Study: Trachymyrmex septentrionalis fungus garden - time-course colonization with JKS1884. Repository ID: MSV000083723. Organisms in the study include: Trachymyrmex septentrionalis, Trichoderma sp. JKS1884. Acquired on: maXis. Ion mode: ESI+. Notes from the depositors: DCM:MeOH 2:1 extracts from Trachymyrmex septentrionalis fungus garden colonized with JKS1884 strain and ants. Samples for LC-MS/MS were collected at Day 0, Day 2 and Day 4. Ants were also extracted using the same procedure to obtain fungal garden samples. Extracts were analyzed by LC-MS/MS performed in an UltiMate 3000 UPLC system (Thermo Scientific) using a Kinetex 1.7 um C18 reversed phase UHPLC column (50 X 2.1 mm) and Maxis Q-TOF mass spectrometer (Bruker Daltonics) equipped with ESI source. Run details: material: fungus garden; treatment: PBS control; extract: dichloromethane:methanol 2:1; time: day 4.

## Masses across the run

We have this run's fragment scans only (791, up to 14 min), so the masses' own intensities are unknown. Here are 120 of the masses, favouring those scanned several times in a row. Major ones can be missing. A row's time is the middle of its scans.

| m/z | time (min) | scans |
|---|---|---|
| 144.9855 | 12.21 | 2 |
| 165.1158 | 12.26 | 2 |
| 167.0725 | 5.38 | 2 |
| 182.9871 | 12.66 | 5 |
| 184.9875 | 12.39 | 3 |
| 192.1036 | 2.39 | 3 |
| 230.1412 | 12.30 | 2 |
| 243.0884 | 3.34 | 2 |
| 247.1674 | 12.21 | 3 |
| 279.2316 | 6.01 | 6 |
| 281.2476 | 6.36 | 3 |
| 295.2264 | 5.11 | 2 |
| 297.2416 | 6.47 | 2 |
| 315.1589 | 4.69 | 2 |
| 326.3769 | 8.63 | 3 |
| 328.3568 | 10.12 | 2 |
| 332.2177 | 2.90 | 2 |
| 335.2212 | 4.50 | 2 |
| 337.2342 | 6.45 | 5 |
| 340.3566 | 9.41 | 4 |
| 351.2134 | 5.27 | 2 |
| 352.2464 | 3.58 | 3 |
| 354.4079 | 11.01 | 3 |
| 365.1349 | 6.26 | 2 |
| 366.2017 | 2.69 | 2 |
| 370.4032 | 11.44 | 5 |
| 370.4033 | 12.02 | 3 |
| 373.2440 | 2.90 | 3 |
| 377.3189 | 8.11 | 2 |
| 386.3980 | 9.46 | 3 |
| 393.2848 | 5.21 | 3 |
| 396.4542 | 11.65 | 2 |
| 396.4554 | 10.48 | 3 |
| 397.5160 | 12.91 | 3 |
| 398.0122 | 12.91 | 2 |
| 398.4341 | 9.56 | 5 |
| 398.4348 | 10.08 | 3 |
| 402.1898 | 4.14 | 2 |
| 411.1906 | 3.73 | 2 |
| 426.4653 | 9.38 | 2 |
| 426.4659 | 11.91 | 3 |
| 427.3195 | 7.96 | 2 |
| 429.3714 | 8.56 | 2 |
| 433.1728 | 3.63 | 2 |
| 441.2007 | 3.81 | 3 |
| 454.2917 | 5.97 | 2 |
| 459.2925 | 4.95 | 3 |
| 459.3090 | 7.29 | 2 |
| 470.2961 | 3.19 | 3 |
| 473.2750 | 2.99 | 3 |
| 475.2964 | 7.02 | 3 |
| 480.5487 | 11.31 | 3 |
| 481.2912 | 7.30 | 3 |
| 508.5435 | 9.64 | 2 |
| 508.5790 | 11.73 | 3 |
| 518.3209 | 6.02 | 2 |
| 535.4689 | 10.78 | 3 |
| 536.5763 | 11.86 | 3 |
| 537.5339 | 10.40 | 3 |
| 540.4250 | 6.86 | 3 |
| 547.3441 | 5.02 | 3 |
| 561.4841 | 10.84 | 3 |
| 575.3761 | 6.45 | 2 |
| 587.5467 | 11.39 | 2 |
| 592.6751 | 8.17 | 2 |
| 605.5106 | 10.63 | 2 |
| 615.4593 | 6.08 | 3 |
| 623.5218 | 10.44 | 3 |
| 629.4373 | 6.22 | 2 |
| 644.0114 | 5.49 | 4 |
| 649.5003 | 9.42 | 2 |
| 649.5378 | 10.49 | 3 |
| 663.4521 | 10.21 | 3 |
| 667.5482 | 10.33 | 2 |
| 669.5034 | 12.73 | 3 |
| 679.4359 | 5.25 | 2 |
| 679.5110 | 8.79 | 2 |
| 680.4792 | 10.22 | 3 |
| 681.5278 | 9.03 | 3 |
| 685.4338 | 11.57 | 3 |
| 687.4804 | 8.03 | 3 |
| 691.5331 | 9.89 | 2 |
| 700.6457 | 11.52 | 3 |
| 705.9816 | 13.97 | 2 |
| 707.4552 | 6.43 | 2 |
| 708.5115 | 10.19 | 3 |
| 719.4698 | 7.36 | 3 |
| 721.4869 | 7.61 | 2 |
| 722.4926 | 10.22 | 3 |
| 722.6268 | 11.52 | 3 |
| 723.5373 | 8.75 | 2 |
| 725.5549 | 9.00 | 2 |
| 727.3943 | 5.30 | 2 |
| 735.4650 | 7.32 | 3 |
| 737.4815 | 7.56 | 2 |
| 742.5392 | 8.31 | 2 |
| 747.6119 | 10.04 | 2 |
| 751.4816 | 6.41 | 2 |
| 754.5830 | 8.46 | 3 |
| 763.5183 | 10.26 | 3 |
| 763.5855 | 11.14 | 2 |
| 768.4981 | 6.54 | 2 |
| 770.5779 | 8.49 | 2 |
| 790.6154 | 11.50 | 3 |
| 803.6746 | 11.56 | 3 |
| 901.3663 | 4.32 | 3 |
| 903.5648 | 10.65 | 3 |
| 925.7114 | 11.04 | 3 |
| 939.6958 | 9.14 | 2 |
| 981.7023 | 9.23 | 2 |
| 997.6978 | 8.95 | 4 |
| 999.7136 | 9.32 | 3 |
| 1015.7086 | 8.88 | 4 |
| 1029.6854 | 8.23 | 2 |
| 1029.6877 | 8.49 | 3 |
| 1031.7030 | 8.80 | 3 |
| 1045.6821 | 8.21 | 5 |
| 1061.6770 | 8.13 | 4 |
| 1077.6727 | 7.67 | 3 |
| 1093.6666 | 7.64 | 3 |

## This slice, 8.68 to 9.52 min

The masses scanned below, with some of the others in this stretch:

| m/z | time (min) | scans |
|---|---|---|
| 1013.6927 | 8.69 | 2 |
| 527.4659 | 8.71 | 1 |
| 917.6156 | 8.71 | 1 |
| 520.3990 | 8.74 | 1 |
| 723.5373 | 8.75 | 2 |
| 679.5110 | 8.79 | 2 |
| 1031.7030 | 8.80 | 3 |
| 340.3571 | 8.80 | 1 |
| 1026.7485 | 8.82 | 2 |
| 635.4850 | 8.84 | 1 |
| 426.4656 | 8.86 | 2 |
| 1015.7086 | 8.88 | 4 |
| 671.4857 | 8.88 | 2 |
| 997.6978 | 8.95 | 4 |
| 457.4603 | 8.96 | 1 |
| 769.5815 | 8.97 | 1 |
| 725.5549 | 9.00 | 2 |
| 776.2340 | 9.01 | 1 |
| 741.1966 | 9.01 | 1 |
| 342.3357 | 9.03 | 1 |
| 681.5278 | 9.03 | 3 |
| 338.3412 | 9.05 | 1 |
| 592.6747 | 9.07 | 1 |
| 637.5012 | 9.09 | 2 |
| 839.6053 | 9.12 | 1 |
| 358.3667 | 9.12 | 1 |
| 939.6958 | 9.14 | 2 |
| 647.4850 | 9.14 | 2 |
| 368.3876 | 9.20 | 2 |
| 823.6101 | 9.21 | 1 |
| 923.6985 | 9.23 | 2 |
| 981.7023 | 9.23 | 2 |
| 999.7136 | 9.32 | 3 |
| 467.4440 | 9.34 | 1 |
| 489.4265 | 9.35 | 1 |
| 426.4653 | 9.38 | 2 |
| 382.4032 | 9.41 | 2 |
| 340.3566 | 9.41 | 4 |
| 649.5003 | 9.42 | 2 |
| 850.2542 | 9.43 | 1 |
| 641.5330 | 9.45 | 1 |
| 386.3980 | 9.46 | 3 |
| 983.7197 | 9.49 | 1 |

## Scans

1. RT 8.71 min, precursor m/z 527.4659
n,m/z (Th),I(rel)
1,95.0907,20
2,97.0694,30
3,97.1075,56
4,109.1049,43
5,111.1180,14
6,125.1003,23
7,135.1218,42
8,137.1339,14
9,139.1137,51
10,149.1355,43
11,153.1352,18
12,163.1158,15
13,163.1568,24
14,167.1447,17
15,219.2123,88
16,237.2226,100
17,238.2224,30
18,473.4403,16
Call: Ion formula C32H63O5+; adduct and structure open. Much of the strong signal is not assigned to this ion.

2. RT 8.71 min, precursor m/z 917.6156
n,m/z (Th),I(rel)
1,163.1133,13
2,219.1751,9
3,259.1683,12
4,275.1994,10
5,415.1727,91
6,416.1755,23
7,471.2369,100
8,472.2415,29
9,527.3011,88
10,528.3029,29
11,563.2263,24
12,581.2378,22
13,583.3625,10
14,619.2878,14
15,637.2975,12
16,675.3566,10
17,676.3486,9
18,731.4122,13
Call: [M+H]+ of C56H84O10; best candidate, uncertain: CC(C)(C)c1cc(CCC(=O)OCC(CO)(COC(=O)CCc2cc(C(C)(C)C)c(O)c(C(C)(C)C)c2)COC(=O)CCc2cc(C(C)(C)C)c(O)c(C(C)(C)C)c2)cc(C(C)(C)C)c1O. A better scan would help confirm this. Confidence 0.68.
Candidates for C56H84O10 [M+H]+, with the chance of each:
  CC(C)(C)c1cc(CCC(=O)OCC(CO)(COC(=O)CCc2cc(C(C)(C)C)c(O)c(C(C)(C)C)c2)COC(=O)CCc2cc(C(C)(C)C)c(O)c(C(C)(C)C)c2)cc(C(C)(C)C)c1O: 0.68
  not listed: 0.32
Peak formulas, by exact mass:
  163.1133 = C11H15O+
  219.1751 = C15H23O+
  415.1727 = C30H23O2+
  471.2369 = C34H31O2+
  527.3011 = C31H43O7+
  581.2378 = C32H37O10+
  583.3625 = C35H51O7+
  675.3566 = C40H51O9+

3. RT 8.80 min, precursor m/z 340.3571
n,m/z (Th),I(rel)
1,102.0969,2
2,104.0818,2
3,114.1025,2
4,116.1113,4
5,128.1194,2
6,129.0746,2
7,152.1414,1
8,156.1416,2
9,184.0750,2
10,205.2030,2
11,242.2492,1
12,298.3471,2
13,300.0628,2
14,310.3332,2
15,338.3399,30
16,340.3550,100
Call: Low-mass fragments fit 114.1025 C5H12N3+, 104.0818 C3H10N3O+.

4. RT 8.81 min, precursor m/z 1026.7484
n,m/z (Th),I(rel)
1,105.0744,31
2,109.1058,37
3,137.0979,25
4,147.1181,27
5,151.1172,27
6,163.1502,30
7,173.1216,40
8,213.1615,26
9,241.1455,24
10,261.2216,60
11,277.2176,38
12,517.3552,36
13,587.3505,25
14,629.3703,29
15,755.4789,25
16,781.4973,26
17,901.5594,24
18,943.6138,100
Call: Tentative composition C61H105NO9P+.

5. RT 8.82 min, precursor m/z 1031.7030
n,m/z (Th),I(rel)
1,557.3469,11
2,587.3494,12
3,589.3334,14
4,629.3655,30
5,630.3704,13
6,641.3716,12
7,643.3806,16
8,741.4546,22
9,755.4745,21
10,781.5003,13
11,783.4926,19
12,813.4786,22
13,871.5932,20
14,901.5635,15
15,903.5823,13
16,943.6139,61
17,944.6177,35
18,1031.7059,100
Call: Tentative composition C61H101NaO9P+. This ion alone may not settle the call. Confidence 0.70.
Peak formulas, by exact mass:
  783.4926 = C44H73NaO8P+
  871.5932 = C51H84O9P+
  1031.7059 = C61H101NaO9P+ precursor

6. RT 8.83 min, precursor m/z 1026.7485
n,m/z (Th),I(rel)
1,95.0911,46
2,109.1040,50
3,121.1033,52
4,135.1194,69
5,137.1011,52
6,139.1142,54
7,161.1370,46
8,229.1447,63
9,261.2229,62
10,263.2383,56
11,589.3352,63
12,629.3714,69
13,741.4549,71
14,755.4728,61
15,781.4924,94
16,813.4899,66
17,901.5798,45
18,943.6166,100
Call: Tentative composition C61H105NO9P+. A better scan would help confirm this.

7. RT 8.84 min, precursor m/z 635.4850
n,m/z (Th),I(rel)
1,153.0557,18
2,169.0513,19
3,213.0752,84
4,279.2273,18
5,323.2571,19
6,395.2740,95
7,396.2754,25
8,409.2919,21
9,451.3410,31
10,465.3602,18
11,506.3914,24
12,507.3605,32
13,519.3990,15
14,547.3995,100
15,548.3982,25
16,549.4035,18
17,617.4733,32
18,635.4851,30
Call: No annotation.

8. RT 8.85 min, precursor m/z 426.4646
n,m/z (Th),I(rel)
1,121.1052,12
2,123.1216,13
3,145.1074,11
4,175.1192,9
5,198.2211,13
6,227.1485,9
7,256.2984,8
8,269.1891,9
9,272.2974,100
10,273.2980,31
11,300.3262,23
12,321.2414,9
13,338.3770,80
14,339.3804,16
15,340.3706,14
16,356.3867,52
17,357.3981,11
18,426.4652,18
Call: Tentative composition C28H60NO+. A better scan would help confirm this.

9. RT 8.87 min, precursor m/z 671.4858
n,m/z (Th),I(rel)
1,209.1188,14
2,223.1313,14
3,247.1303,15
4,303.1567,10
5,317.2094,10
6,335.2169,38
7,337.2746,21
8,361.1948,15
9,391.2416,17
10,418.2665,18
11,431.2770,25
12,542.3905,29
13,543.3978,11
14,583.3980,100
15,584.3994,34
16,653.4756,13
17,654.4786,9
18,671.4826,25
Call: Tentative composition C39H68NaO7+.
Peak formulas, by exact mass:
  209.1188 = C12H17O3+
  223.1313 = C11H20NaO3+
  247.1303 = C13H20NaO3+
  303.1567 = C16H24NaO4+
  317.2094 = C18H30NaO3+
  431.2770 = C24H40NaO5+
  583.3980 = C34H56NaO6+ (loss of C5H12O)
  653.4756 = C39H66NaO6+ (loss of H2O)
  671.4826 = C39H68NaO7+ precursor

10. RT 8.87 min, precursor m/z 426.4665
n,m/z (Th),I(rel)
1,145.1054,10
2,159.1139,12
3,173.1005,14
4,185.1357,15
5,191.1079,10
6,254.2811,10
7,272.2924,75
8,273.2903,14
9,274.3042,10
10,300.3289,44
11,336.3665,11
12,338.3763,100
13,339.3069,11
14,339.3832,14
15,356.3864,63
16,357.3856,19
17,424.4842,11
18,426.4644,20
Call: Tentative composition C28H60NO+.

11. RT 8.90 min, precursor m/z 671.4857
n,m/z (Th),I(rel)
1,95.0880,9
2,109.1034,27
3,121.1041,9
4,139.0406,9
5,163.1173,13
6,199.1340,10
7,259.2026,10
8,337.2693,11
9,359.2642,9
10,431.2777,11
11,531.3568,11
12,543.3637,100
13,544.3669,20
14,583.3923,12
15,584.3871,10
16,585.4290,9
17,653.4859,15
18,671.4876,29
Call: Tentative composition C39H68NaO7+. This ion alone may not settle the call.

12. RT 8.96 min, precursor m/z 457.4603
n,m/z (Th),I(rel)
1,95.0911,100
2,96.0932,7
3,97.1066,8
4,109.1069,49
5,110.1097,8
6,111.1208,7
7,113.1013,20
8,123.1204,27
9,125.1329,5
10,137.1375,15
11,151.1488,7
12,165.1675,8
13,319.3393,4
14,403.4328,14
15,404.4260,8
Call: Ion C29H61O3+, likely [M+H]+ of C29H60O3; structure open. Much of the strong signal is not assigned to this ion.

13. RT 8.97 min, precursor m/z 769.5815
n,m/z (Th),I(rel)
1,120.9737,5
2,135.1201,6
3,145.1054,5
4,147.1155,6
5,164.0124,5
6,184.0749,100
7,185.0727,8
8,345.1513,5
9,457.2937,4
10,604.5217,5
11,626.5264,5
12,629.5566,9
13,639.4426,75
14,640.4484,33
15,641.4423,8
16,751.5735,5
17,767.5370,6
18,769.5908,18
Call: Likely the lipid SM 38:4;O3 (C43H81N2O7P, [M+H]+). Confidence 0.75.
Peak formulas, by exact mass:
  164.0124 = C4H7NO4P+
  184.0749 = C5H15NO4P+
  639.4426 = C36H64O7P+
  769.5908 = C43H82N2O7P+ precursor

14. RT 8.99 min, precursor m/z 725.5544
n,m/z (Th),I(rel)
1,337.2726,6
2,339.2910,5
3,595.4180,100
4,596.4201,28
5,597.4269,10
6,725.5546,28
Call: Tentative composition C42H77O9+. This ion alone may not settle the call.

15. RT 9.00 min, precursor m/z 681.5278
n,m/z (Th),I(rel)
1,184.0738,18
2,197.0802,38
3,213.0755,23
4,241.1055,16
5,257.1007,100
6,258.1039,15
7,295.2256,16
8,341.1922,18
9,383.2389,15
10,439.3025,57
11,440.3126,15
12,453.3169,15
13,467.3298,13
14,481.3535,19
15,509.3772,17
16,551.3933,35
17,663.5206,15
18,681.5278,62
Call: Losses from the precursor: H2O to 663.5206.

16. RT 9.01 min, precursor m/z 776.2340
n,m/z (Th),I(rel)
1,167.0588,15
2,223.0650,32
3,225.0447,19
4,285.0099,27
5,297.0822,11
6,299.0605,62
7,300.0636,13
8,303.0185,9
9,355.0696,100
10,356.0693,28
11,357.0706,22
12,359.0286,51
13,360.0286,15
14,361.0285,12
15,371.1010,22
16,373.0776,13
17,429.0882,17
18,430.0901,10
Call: Reads as siloxane background ion. Confidence 0.95.

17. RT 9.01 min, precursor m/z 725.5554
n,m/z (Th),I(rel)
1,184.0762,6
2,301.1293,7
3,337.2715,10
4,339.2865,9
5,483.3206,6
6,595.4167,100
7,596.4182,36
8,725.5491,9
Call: Tentative composition C42H77O9+. This ion alone may not settle the call.

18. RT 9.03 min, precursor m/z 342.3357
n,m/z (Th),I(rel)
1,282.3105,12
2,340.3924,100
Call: Tentative composition C21H44NO2+. Much of the strong signal is not assigned to this ion.

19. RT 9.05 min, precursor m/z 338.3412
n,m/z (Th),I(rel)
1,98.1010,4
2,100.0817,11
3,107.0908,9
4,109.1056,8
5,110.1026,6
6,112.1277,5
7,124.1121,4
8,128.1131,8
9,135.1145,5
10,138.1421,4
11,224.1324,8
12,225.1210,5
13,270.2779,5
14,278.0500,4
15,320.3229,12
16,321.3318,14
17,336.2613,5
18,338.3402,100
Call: Low-mass fragments fit 124.1121 C8H14N+.

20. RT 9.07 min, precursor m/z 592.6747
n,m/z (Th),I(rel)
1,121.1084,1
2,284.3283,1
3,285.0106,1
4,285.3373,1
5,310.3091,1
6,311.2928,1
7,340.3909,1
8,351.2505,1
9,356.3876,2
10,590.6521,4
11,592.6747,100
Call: Ion formula C41H86N+; adduct and structure open. A better scan would help confirm this.

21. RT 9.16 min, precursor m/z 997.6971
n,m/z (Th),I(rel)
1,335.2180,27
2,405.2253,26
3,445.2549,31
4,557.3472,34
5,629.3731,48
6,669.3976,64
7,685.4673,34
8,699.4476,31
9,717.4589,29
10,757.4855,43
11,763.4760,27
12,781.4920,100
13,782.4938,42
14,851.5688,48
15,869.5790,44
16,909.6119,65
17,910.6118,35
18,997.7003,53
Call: Tentative composition C61H99NaO7P+. This ion alone may not settle the call. Confidence 0.71.
Peak formulas, by exact mass:
  629.3731 = C38H55NaO4P+
  669.3976 = C39H58O7P+
  685.4673 = C41H66O6P+
  781.4920 = C48H71NaO5P+
  909.6119 = C56H87NaO6P+ (loss of C5H12O)
  997.7003 = C61H99NaO7P+ precursor

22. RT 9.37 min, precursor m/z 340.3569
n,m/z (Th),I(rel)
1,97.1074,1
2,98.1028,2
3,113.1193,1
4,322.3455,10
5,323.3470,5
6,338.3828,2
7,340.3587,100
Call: Tentative composition C22H46NO+. A better scan would help confirm this.

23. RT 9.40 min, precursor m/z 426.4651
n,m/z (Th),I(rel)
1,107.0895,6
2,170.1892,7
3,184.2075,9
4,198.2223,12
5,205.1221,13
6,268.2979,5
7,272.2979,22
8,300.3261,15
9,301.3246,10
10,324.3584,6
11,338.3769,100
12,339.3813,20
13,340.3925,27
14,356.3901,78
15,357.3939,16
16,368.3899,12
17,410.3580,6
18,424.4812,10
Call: Tentative composition C28H60NO+. A better scan would help confirm this.

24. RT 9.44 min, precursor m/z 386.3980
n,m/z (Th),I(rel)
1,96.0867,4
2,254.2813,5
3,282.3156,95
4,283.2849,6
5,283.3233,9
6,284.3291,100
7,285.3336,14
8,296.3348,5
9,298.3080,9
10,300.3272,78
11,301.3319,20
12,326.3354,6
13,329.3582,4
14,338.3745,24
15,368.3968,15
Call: Tentative composition C24H52NO2+. This ion alone may not settle the call. Confidence 0.66.
Peak formulas, by exact mass:
  282.3156 = C19H40N+
  300.3272 = C19H42NO+ (loss of C5H10O)

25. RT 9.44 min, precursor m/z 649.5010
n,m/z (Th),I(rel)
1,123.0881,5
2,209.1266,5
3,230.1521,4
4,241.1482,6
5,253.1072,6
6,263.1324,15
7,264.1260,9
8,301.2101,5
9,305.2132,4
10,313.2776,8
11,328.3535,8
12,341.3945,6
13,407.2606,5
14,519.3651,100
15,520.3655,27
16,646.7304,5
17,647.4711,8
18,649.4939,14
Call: Tentative composition C37H70NaO7+. A better scan would help confirm this. Confidence 0.76.
Peak formulas, by exact mass:
  305.2132 = C19H29O3+
  519.3651 = C29H52NaO6+

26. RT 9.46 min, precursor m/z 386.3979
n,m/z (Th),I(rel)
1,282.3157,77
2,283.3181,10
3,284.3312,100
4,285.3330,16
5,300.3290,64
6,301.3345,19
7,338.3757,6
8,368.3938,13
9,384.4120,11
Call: Tentative composition C24H52NO2+. This ion alone may not settle the call. Confidence 0.61.
Peak formulas, by exact mass:
  282.3157 = C19H40N+
  284.3312 = C19H42N+
  300.3290 = C19H42NO+ (loss of C5H10O)

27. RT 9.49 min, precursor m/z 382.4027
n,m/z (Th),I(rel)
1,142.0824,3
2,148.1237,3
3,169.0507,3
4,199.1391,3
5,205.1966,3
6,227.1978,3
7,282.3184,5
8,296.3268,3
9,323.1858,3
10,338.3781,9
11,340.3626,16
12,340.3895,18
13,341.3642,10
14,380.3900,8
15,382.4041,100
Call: Tentative composition C25H52NO+. A better scan would help confirm this.

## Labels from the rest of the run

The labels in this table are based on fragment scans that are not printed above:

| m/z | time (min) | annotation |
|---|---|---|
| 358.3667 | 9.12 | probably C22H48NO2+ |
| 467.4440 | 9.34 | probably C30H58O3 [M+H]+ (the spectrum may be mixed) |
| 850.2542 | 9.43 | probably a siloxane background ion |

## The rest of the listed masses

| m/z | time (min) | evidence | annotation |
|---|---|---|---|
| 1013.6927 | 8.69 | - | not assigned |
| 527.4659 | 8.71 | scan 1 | probably C32H63O5+ (the spectrum may be mixed) |
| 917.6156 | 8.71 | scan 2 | tentatively CC(C)(C)c1cc(CCC(=O)OCC(CO)(COC(=O)CCc2cc(C(C)(C)C)c(O)c(C(C)(C)C)c2)COC(=O)CCc2cc(C(C)(C)C)c(O)c(C(C)(C)C)c2)cc(C(C)(C)C)c1O, C56H84O10 [M+H]+, usually a lab contaminant |
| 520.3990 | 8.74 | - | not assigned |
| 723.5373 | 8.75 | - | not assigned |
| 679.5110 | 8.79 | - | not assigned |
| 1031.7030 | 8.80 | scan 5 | tentatively C61H101NaO9P+ |
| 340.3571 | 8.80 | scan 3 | not assigned |
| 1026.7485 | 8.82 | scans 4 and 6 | tentatively C61H105NO9P+ |
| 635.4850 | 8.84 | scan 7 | not assigned |
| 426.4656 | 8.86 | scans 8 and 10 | tentatively C28H60NO+ |
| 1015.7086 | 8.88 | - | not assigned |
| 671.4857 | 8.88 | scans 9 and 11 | tentatively C39H68NaO7+ |
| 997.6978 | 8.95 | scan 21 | tentatively C61H99NaO7P+ |
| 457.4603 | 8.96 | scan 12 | probably C29H60O3 [M+H]+ (the spectrum may be mixed) |
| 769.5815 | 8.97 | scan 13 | likely SM 38:4;O3, C43H81N2O7P [M+H]+ |
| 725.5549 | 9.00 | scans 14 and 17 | tentatively C42H77O9+ |
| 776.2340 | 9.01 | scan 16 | probably a siloxane background ion |
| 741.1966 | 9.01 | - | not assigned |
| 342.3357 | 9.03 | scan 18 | tentatively C21H44NO2+ (the spectrum may be mixed) |
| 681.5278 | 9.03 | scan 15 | not assigned |
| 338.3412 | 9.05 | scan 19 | not assigned |
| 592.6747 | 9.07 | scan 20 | probably C41H86N+ |
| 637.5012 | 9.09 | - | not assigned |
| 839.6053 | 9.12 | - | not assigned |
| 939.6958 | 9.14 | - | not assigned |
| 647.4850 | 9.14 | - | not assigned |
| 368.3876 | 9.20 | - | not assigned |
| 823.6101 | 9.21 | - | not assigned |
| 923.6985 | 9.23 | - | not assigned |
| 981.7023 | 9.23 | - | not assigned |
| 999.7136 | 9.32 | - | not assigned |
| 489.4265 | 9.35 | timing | probably [M+Na]+ of the molecule that gives 467.4440 (C30H58O3) |
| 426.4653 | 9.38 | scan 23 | tentatively C28H60NO+ |
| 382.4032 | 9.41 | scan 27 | tentatively C25H52NO+ |
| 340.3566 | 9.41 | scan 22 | tentatively C22H46NO+ |
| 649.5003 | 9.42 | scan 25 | tentatively C37H70NaO7+ |
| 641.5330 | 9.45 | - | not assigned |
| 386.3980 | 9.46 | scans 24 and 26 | tentatively C24H52NO2+ |
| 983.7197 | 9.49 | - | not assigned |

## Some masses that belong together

- At 9.34 min, 2 masses probably come from one molecule, C30H58O3: 467.4440 [M+H]+ and 489.4265 [M+Na]+.